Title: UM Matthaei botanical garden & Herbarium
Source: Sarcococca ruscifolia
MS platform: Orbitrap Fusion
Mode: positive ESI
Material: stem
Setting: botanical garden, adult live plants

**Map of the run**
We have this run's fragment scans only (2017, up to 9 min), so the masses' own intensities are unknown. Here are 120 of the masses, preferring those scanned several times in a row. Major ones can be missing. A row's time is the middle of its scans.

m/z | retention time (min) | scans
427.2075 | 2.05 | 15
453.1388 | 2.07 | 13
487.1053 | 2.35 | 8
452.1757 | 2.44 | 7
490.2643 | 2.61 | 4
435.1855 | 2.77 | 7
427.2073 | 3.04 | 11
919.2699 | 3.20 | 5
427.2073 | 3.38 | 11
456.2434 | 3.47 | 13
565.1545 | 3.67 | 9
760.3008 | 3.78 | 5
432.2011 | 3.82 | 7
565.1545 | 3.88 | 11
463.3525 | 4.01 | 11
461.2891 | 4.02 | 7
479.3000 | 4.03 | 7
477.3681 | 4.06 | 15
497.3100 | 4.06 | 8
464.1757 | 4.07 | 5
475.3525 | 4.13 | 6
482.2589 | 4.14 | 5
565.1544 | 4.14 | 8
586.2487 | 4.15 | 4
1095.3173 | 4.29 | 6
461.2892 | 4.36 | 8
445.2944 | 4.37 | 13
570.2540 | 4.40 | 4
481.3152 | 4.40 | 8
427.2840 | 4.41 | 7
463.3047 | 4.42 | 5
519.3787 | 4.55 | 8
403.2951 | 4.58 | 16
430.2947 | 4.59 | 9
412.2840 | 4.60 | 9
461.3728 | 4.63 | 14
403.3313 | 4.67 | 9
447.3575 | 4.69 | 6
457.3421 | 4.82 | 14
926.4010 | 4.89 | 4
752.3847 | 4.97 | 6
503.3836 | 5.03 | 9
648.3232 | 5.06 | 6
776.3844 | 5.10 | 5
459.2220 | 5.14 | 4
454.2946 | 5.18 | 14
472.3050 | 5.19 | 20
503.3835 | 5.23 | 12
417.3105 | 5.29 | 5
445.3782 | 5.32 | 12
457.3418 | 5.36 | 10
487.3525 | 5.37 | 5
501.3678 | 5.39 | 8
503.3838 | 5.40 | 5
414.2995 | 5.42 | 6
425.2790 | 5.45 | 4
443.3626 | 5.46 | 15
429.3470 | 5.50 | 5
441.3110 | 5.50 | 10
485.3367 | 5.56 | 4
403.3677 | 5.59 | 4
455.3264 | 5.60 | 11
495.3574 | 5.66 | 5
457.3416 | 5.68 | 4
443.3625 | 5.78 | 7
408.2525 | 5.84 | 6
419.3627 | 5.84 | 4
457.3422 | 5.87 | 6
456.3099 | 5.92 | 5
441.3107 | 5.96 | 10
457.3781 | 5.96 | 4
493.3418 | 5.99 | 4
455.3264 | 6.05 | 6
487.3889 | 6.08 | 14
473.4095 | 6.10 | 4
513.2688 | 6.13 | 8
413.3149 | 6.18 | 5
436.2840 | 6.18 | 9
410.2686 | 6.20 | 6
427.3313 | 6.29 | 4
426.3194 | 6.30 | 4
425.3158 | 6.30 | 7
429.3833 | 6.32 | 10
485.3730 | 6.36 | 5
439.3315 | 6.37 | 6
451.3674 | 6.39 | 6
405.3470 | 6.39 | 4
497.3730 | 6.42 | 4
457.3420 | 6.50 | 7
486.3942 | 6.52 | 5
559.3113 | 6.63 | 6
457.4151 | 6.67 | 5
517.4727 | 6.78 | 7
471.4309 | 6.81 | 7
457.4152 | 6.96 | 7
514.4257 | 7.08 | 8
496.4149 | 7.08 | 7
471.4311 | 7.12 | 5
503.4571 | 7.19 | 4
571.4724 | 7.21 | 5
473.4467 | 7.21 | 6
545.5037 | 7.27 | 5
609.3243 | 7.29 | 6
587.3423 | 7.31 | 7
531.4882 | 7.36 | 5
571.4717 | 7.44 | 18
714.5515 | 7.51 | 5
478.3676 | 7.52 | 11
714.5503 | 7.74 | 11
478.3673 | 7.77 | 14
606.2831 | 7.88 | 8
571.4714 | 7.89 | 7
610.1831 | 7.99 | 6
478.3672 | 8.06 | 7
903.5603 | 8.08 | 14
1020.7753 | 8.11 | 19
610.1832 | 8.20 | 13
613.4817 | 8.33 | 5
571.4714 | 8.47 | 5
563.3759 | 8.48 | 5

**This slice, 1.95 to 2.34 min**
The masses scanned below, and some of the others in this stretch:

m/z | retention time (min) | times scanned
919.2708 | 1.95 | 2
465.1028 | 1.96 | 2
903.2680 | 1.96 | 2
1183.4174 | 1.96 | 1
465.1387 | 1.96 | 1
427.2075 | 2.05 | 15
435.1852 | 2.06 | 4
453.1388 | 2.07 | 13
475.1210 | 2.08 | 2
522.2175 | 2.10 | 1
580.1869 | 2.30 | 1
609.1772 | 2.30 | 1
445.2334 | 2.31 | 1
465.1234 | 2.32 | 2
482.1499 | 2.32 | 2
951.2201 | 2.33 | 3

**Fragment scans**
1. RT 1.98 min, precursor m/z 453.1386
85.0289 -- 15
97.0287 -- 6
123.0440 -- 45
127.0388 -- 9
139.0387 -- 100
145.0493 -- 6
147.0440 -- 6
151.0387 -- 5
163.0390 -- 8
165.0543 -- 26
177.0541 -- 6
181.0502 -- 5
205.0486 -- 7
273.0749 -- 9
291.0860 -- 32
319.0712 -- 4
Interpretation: C21H25O11+; most likely C21H24O11 as [M+H]+. No structure assigned. Likely class: Flavonoids.
Peak assignments:
- 291.0860: C15H15O6+
- 273.0749: C15H13O5+
- 205.0486: C11H9O4+
- 181.0502: C9H9O4+
- 177.0541: C10H9O3+
- 165.0543: C9H9O3+
- 163.0390: C9H7O3+
- 151.0387: C8H7O3+
- 147.0440: C9H7O2+
- 145.0493: C6H9O4+
- 139.0387: C7H7O3+
- 127.0388: C6H7O3+
- 123.0440: C7H7O2+
- 97.0287: C5H5O2+
- 85.0289: C4H5O2+
Ranked candidates for C21H24O11 [M+H]+:
- 0.50 Catechin 7-O-glucopyranoside, OCC1OC(Oc2cc(O)c3c(c2)OC(c2ccc(O)c(O)c2)C(O)C3)C(O)C(O)C1O
- 0.17 Catechin-5-O-glucoside, OCC1OC(Oc2cc(O)cc3c2CC(O)C(c2ccc(O)c(O)c2)O3)C(O)C(O)C1O
- 0.07 Catechin 4'-O-glucopyranoside, OCC1OC(Oc2ccc(C3Oc4cc(O)cc(O)c4CC3O)cc2O)C(O)C(O)C1O
- 0.05 Catechin 3'-glucoside, OCC1OC(Oc2cc(C3Oc4cc(O)cc(O)c4CC3O)ccc2O)C(O)C(O)C1O
- 0.21 something else

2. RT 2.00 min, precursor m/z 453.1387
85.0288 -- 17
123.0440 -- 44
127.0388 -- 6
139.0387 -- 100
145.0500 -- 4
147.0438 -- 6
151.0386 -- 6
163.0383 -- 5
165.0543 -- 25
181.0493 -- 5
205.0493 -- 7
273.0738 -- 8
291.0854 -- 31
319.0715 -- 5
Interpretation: C21H25O11+; most likely C21H24O11 as [M+H]+. No structure assigned. Likely class: Flavonoids.
Peak assignments:
- 291.0854: C15H15O6+
- 205.0493: C11H9O4+
- 181.0493: C9H9O4+
- 165.0543: C9H9O3+
- 163.0383: C9H7O3+
- 151.0386: C8H7O3+
- 147.0438: C9H7O2+
- 145.0500: C6H9O4+
- 139.0387: C7H7O3+
- 127.0388: C6H7O3+
- 123.0440: C7H7O2+
- 85.0288: C4H5O2+
Ranked candidates for C21H24O11 [M+H]+:
- 0.50 Catechin 7-O-glucopyranoside, OCC1OC(Oc2cc(O)c3c(c2)OC(c2ccc(O)c(O)c2)C(O)C3)C(O)C(O)C1O
- 0.17 Catechin-5-O-glucoside, OCC1OC(Oc2cc(O)cc3c2CC(O)C(c2ccc(O)c(O)c2)O3)C(O)C(O)C1O
- 0.07 Catechin 4'-O-glucopyranoside, OCC1OC(Oc2ccc(C3Oc4cc(O)cc(O)c4CC3O)cc2O)C(O)C(O)C1O
- 0.05 Catechin 3'-glucoside, OCC1OC(Oc2cc(C3Oc4cc(O)cc(O)c4CC3O)ccc2O)C(O)C(O)C1O
- 0.21 something else

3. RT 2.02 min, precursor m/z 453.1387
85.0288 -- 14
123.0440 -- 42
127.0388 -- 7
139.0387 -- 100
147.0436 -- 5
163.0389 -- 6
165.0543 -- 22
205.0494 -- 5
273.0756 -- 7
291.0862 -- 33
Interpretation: C21H25O11+; most likely C21H24O11 as [M+H]+. No structure assigned. Likely class: Flavonoids.
Peak assignments:
- 291.0862: C15H15O6+
- 273.0756: C15H13O5+
- 205.0494: C11H9O4+
- 165.0543: C9H9O3+
- 163.0389: C9H7O3+
- 147.0436: C9H7O2+
- 139.0387: C7H7O3+
- 127.0388: C6H7O3+
- 123.0440: C7H7O2+
- 85.0288: C4H5O2+
Ranked candidates for C21H24O11 [M+H]+:
- 0.50 Catechin 7-O-glucopyranoside, OCC1OC(Oc2cc(O)c3c(c2)OC(c2ccc(O)c(O)c2)C(O)C3)C(O)C(O)C1O
- 0.17 Catechin-5-O-glucoside, OCC1OC(Oc2cc(O)cc3c2CC(O)C(c2ccc(O)c(O)c2)O3)C(O)C(O)C1O
- 0.07 Catechin 4'-O-glucopyranoside, OCC1OC(Oc2ccc(C3Oc4cc(O)cc(O)c4CC3O)cc2O)C(O)C(O)C1O
- 0.05 Catechin 3'-glucoside, OCC1OC(Oc2cc(C3Oc4cc(O)cc(O)c4CC3O)ccc2O)C(O)C(O)C1O
- 0.21 something else

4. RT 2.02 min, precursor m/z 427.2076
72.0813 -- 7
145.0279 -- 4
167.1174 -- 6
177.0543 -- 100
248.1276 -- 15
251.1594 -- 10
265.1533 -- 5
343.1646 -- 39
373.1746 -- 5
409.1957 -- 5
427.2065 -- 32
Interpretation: C20H31N2O8+; most likely C20H30N2O8 as [M+H]+. No structure assigned.
Peak assignments:
- 427.2065: C20H31N2O8+ precursor
- 409.1957: C20H29N2O7+
- 373.1746: C20H25N2O5+
- 343.1646: C19H23N2O4+
- 251.1594: C10H23N2O5+
- 248.1276: C14H18NO3+
- 177.0543: C10H9O3+
- 167.1174: C9H15N2O+
- 145.0279: C9H5O2+
- 72.0813: C4H10N+
Ranked candidates for C20H30N2O8 [M+H]+:
- 0.22 COc1cc(C=CC(=O)NCCCCNCC(=O)C(O)C(O)C(O)CO)ccc1O (in silico)
- 0.78 something else

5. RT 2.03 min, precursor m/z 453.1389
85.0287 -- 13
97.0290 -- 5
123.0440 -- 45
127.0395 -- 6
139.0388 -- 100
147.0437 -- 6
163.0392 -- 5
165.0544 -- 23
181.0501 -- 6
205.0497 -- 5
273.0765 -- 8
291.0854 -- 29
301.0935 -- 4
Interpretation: C21H25O11+; most likely C21H24O11 as [M+H]+. No structure assigned. Likely class: Flavonoids.
Peak assignments:
- 291.0854: C15H15O6+
- 273.0765: C15H13O5+
- 205.0497: C11H9O4+
- 181.0501: C9H9O4+
- 165.0544: C9H9O3+
- 163.0392: C9H7O3+
- 147.0437: C9H7O2+
- 139.0388: C7H7O3+
- 127.0395: C6H7O3+
- 123.0440: C7H7O2+
- 97.0290: C5H5O2+
- 85.0287: C4H5O2+
Ranked candidates for C21H24O11 [M+H]+:
- 0.50 Catechin 7-O-glucopyranoside, OCC1OC(Oc2cc(O)c3c(c2)OC(c2ccc(O)c(O)c2)C(O)C3)C(O)C(O)C1O
- 0.17 Catechin-5-O-glucoside, OCC1OC(Oc2cc(O)cc3c2CC(O)C(c2ccc(O)c(O)c2)O3)C(O)C(O)C1O
- 0.07 Catechin 4'-O-glucopyranoside, OCC1OC(Oc2ccc(C3Oc4cc(O)cc(O)c4CC3O)cc2O)C(O)C(O)C1O
- 0.05 Catechin 3'-glucoside, OCC1OC(Oc2cc(C3Oc4cc(O)cc(O)c4CC3O)ccc2O)C(O)C(O)C1O
- 0.21 something else

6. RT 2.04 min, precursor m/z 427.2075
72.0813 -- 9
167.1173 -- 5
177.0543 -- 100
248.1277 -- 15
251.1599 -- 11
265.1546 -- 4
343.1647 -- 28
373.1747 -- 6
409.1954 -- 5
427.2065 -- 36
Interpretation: C20H31N2O8+; most likely C20H30N2O8 as [M+H]+. No structure assigned.
Peak assignments:
- 427.2065: C20H31N2O8+ precursor
- 373.1747: C20H25N2O5+
- 343.1647: C19H23N2O4+
- 265.1546: C14H21N2O3+
- 251.1599: C10H23N2O5+
- 248.1277: C14H18NO3+
- 177.0543: C10H9O3+
- 167.1173: C9H15N2O+
- 72.0813: C4H10N+
Ranked candidates for C20H30N2O8 [M+H]+:
- 0.22 COc1cc(C=CC(=O)NCCCCNCC(=O)C(O)C(O)C(O)CO)ccc1O (in silico)
- 0.78 something else

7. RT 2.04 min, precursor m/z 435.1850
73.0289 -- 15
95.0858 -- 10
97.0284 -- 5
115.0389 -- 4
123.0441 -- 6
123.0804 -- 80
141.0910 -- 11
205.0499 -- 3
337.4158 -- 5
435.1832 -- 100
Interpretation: Formula candidates: C19H31O11+, score 0.68. The first would be C19H30O11 as [M+H]+. If C19H31O11+: fragment formulas: 205.0499 C11H9O4+, 141.0910 C8H13O2+, 123.0804 C8H11O+, 123.0441 C7H7O2+, 115.0389 C5H7O3+, 97.0284 C5H5O2+, 95.0858 C7H11+, 73.0289 C3H5O2+. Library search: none.

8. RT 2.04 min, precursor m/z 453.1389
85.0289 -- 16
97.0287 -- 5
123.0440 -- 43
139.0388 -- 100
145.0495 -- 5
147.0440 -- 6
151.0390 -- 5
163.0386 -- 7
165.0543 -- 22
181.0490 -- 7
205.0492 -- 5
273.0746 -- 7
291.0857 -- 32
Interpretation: C21H25O11+; most likely C21H24O11 as [M+H]+. No structure assigned.
Peak assignments:
- 291.0857: C15H15O6+
- 205.0492: C11H9O4+
- 181.0490: C9H9O4+
- 165.0543: C9H9O3+
- 163.0386: C9H7O3+
- 151.0390: C8H7O3+
- 147.0440: C9H7O2+
- 145.0495: C6H9O4+
- 139.0388: C7H7O3+
- 123.0440: C7H7O2+
- 97.0287: C5H5O2+
- 85.0289: C4H5O2+
Ranked candidates for C21H24O11 [M+H]+:
- 0.50 Catechin 7-O-glucopyranoside, OCC1OC(Oc2cc(O)c3c(c2)OC(c2ccc(O)c(O)c2)C(O)C3)C(O)C(O)C1O
- 0.17 Catechin-5-O-glucoside, OCC1OC(Oc2cc(O)cc3c2CC(O)C(c2ccc(O)c(O)c2)O3)C(O)C(O)C1O
- 0.07 Catechin 4'-O-glucopyranoside, OCC1OC(Oc2ccc(C3Oc4cc(O)cc(O)c4CC3O)cc2O)C(O)C(O)C1O
- 0.05 Catechin 3'-glucoside, OCC1OC(Oc2cc(C3Oc4cc(O)cc(O)c4CC3O)ccc2O)C(O)C(O)C1O
- 0.21 something else

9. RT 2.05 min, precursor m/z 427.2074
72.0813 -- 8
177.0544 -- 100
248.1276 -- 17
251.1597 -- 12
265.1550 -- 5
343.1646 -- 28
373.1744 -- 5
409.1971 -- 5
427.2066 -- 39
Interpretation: C20H31N2O8+; most likely C20H30N2O8 as [M+H]+. No structure assigned.
Peak assignments:
- 427.2066: C20H31N2O8+ precursor
- 409.1971: C20H29N2O7+
- 343.1646: C19H23N2O4+
- 265.1550: C14H21N2O3+
- 251.1597: C10H23N2O5+
- 248.1276: C14H18NO3+
- 177.0544: C10H9O3+
- 72.0813: C4H10N+
Ranked candidates for C20H30N2O8 [M+H]+:
- 0.22 COc1cc(C=CC(=O)NCCCCNCC(=O)C(O)C(O)C(O)CO)ccc1O (in silico)
- 0.78 something else

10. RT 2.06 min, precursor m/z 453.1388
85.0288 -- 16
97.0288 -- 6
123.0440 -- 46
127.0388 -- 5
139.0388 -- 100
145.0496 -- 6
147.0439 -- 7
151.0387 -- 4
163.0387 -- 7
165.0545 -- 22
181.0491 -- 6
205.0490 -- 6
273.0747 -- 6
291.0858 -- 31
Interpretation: C21H25O11+; most likely C21H24O11 as [M+H]+. No structure assigned. Likely class: Flavonoids.
Peak assignments:
- 291.0858: C15H15O6+
- 273.0747: C15H13O5+
- 205.0490: C11H9O4+
- 181.0491: C9H9O4+
- 165.0545: C9H9O3+
- 163.0387: C9H7O3+
- 151.0387: C8H7O3+
- 147.0439: C9H7O2+
- 145.0496: C6H9O4+
- 139.0388: C7H7O3+
- 127.0388: C6H7O3+
- 123.0440: C7H7O2+
- 97.0288: C5H5O2+
- 85.0288: C4H5O2+
Ranked candidates for C21H24O11 [M+H]+:
- 0.50 Catechin 7-O-glucopyranoside, OCC1OC(Oc2cc(O)c3c(c2)OC(c2ccc(O)c(O)c2)C(O)C3)C(O)C(O)C1O
- 0.17 Catechin-5-O-glucoside, OCC1OC(Oc2cc(O)cc3c2CC(O)C(c2ccc(O)c(O)c2)O3)C(O)C(O)C1O
- 0.07 Catechin 4'-O-glucopyranoside, OCC1OC(Oc2ccc(C3Oc4cc(O)cc(O)c4CC3O)cc2O)C(O)C(O)C1O
- 0.05 Catechin 3'-glucoside, OCC1OC(Oc2cc(C3Oc4cc(O)cc(O)c4CC3O)ccc2O)C(O)C(O)C1O
- 0.21 something else

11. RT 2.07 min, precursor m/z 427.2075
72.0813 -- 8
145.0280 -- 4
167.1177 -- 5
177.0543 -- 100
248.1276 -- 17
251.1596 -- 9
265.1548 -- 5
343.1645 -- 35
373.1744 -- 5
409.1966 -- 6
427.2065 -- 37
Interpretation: C20H31N2O8+; most likely C20H30N2O8 as [M+H]+. No structure assigned.
Peak assignments:
- 427.2065: C20H31N2O8+ precursor
- 409.1966: C20H29N2O7+
- 343.1645: C19H23N2O4+
- 265.1548: C14H21N2O3+
- 251.1596: C10H23N2O5+
- 248.1276: C14H18NO3+
- 177.0543: C10H9O3+
- 167.1177: C9H15N2O+
- 145.0280: C9H5O2+
- 72.0813: C4H10N+
Ranked candidates for C20H30N2O8 [M+H]+:
- 0.22 COc1cc(C=CC(=O)NCCCCNCC(=O)C(O)C(O)C(O)CO)ccc1O (in silico)
- 0.78 something else

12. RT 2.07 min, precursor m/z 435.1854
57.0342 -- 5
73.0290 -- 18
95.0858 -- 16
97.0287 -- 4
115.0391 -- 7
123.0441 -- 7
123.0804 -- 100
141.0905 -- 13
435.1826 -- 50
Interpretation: Best ion formula, uncertain: C19H31O11+.
Peak assignments:
- 435.1826: C19H31O11+ precursor
- 141.0905: C8H13O2+
- 123.0804: C8H11O+
- 123.0441: C7H7O2+
- 115.0391: C5H7O3+
- 97.0287: C5H5O2+
- 95.0858: C7H11+
- 73.0290: C3H5O2+
- 57.0342: C3H5O+

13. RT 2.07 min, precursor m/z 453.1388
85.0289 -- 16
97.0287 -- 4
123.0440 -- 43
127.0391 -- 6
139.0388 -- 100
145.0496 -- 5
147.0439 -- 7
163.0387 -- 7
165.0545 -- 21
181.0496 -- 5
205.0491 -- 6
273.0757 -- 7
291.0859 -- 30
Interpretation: C21H25O11+; most likely C21H24O11 as [M+H]+. No structure assigned. Likely class: Flavonoids.
Peak assignments:
- 291.0859: C15H15O6+
- 273.0757: C15H13O5+
- 205.0491: C11H9O4+
- 181.0496: C9H9O4+
- 165.0545: C9H9O3+
- 163.0387: C9H7O3+
- 147.0439: C9H7O2+
- 145.0496: C6H9O4+
- 139.0388: C7H7O3+
- 127.0391: C6H7O3+
- 123.0440: C7H7O2+
- 97.0287: C5H5O2+
- 85.0289: C4H5O2+
Ranked candidates for C21H24O11 [M+H]+:
- 0.50 Catechin 7-O-glucopyranoside, OCC1OC(Oc2cc(O)c3c(c2)OC(c2ccc(O)c(O)c2)C(O)C3)C(O)C(O)C1O
- 0.17 Catechin-5-O-glucoside, OCC1OC(Oc2cc(O)cc3c2CC(O)C(c2ccc(O)c(O)c2)O3)C(O)C(O)C1O
- 0.07 Catechin 4'-O-glucopyranoside, OCC1OC(Oc2ccc(C3Oc4cc(O)cc(O)c4CC3O)cc2O)C(O)C(O)C1O
- 0.05 Catechin 3'-glucoside, OCC1OC(Oc2cc(C3Oc4cc(O)cc(O)c4CC3O)ccc2O)C(O)C(O)C1O
- 0.21 something else

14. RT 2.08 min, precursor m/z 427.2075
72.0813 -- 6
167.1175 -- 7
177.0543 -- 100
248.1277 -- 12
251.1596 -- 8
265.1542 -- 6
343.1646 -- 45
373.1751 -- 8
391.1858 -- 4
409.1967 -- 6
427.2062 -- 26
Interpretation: C20H31N2O8+; most likely C20H30N2O8 as [M+H]+. No structure assigned. Likely class: Cinnamic acids and derivatives.
Peak assignments:
- 427.2062: C20H31N2O8+ precursor
- 409.1967: C20H29N2O7+
- 391.1858: C20H27N2O6+
- 373.1751: C20H25N2O5+
- 343.1646: C19H23N2O4+
- 265.1542: C14H21N2O3+
- 251.1596: C10H23N2O5+
- 248.1277: C14H18NO3+
- 177.0543: C10H9O3+
- 167.1175: C9H15N2O+
- 72.0813: C4H10N+
Ranked candidates for C20H30N2O8 [M+H]+:
- 0.21 COc1cc(C=CC(=O)NCCCCNCC(=O)C(O)C(O)C(O)CO)ccc1O (in silico)
- 0.79 something else

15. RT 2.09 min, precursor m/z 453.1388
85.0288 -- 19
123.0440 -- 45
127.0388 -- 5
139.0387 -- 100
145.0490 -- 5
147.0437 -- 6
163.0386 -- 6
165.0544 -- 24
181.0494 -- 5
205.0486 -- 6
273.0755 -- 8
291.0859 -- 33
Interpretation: C21H25O11+; most likely C21H24O11 as [M+H]+. No structure assigned. Likely class: Flavonoids.
Peak assignments:
- 291.0859: C15H15O6+
- 273.0755: C15H13O5+
- 205.0486: C11H9O4+
- 181.0494: C9H9O4+
- 165.0544: C9H9O3+
- 163.0386: C9H7O3+
- 147.0437: C9H7O2+
- 145.0490: C6H9O4+
- 139.0387: C7H7O3+
- 127.0388: C6H7O3+
- 123.0440: C7H7O2+
- 85.0288: C4H5O2+
Ranked candidates for C21H24O11 [M+H]+:
- 0.50 Catechin 7-O-glucopyranoside, OCC1OC(Oc2cc(O)c3c(c2)OC(c2ccc(O)c(O)c2)C(O)C3)C(O)C(O)C1O
- 0.17 Catechin-5-O-glucoside, OCC1OC(Oc2cc(O)cc3c2CC(O)C(c2ccc(O)c(O)c2)O3)C(O)C(O)C1O
- 0.07 Catechin 4'-O-glucopyranoside, OCC1OC(Oc2ccc(C3Oc4cc(O)cc(O)c4CC3O)cc2O)C(O)C(O)C1O
- 0.05 Catechin 3'-glucoside, OCC1OC(Oc2cc(C3Oc4cc(O)cc(O)c4CC3O)ccc2O)C(O)C(O)C1O
- 0.21 something else

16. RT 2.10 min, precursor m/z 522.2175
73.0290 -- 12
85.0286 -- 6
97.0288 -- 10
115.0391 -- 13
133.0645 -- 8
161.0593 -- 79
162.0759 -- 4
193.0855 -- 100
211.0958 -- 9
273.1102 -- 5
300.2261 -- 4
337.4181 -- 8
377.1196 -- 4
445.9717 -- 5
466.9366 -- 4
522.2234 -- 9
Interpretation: C22H36NO13+; most likely C22H32O13 as [M+NH4]+. No structure assigned. Likely class: Organooxygen compounds.
Peak assignments:
- 522.2234: C22H36NO13+ precursor
- 211.0958: C11H15O4+
- 193.0855: C11H13O3+
- 162.0759: C6H12NO4+
- 161.0593: C10H9O2+
- 133.0645: C9H9O+
- 115.0391: C5H7O3+
- 97.0288: C5H5O2+
- 85.0286: C4H5O2+
- 73.0290: C3H5O2+
Ranked candidates for C22H32O13 [M+NH4]+:
- 0.28 Tinosinen, COc1cc(C=CCO)cc(OC)c1OC1OC(CO)C(O)C(OC2OCC(O)(CO)C2O)C1O
- 0.19 COc1cc(C=CCO)cc(OC)c1OC1OC(CO)C(O)C(O)C1OC1OCC(O)(CO)C1O
- 0.05 COc1cc(C=CCO)cc(OC2OC(CO)C(O)C(O)C2OC2OCC(O)(CO)C2O)c1OC
- 0.05 COc1cc(C=CCO)cc(OC)c1OC1OCC(O)(COC2OC(CO)C(O)C(O)C2O)C1O
- 0.05 COc1cc(C=CCO)cc(OC)c1OC1OC(COC2OCC(O)(CO)C2O)C(O)C(O)C1O
- 0.38 something else

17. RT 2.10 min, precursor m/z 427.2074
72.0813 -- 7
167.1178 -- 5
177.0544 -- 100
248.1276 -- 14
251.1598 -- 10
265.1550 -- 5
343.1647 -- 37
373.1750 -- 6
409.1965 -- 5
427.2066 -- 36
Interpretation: C20H31N2O8+; most likely C20H30N2O8 as [M+H]+. No structure assigned.
Peak assignments:
- 427.2066: C20H31N2O8+ precursor
- 409.1965: C20H29N2O7+
- 373.1750: C20H25N2O5+
- 343.1647: C19H23N2O4+
- 265.1550: C14H21N2O3+
- 251.1598: C10H23N2O5+
- 248.1276: C14H18NO3+
- 177.0544: C10H9O3+
- 167.1178: C9H15N2O+
- 72.0813: C4H10N+
Ranked candidates for C20H30N2O8 [M+H]+:
- 0.22 COc1cc(C=CC(=O)NCCCCNCC(=O)C(O)C(O)C(O)CO)ccc1O (in silico)
- 0.78 something else

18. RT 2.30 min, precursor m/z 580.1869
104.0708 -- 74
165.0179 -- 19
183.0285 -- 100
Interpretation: Formula candidates: C23H34NO16+, score 0.89. If C23H34NO16+: assigned product ions: 183.0285 C8H7O5+, 165.0179 C8H5O4+. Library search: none.

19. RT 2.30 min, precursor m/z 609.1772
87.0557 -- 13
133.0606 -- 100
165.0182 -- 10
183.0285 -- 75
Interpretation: Fragments with one fitting formula: 87.0557 C3H7N2O+. Formula candidates: C23H33N2O17+, score 0.13. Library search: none.

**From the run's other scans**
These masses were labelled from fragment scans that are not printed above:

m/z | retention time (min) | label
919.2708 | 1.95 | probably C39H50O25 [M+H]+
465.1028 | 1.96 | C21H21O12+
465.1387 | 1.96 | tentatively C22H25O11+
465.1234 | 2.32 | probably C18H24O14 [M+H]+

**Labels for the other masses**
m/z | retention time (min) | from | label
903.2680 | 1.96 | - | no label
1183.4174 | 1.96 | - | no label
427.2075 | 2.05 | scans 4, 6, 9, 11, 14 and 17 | probably C20H30N2O8 [M+H]+
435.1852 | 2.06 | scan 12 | tentatively C19H31O11+
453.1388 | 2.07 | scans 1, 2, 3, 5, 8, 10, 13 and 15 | probably C21H24O11 [M+H]+
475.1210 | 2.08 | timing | probably [M+Na]+ of the molecule that gives 453.1388 (C21H24O11)
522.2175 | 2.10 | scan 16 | probably C22H32O13 [M+NH4]+
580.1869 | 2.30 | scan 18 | no label
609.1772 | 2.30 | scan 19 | no label
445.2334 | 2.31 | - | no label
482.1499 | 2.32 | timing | probably [M+NH4]+ of the molecule that gives 465.1234 (C18H24O14)
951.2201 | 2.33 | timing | probably [2M+Na]+ of the molecule that gives 465.1234 (C18H24O14)

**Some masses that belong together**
- At 2.07 min, 2 masses probably come from one molecule, C21H24O11: 453.1388 [M+H]+ and 475.1210 [M+Na]+.
- At 2.32 min, 3 masses probably come from one molecule, C18H24O14: 465.1234 [M+H]+, 482.1499 [M+NH4]+ and 951.2201 [2M+Na]+.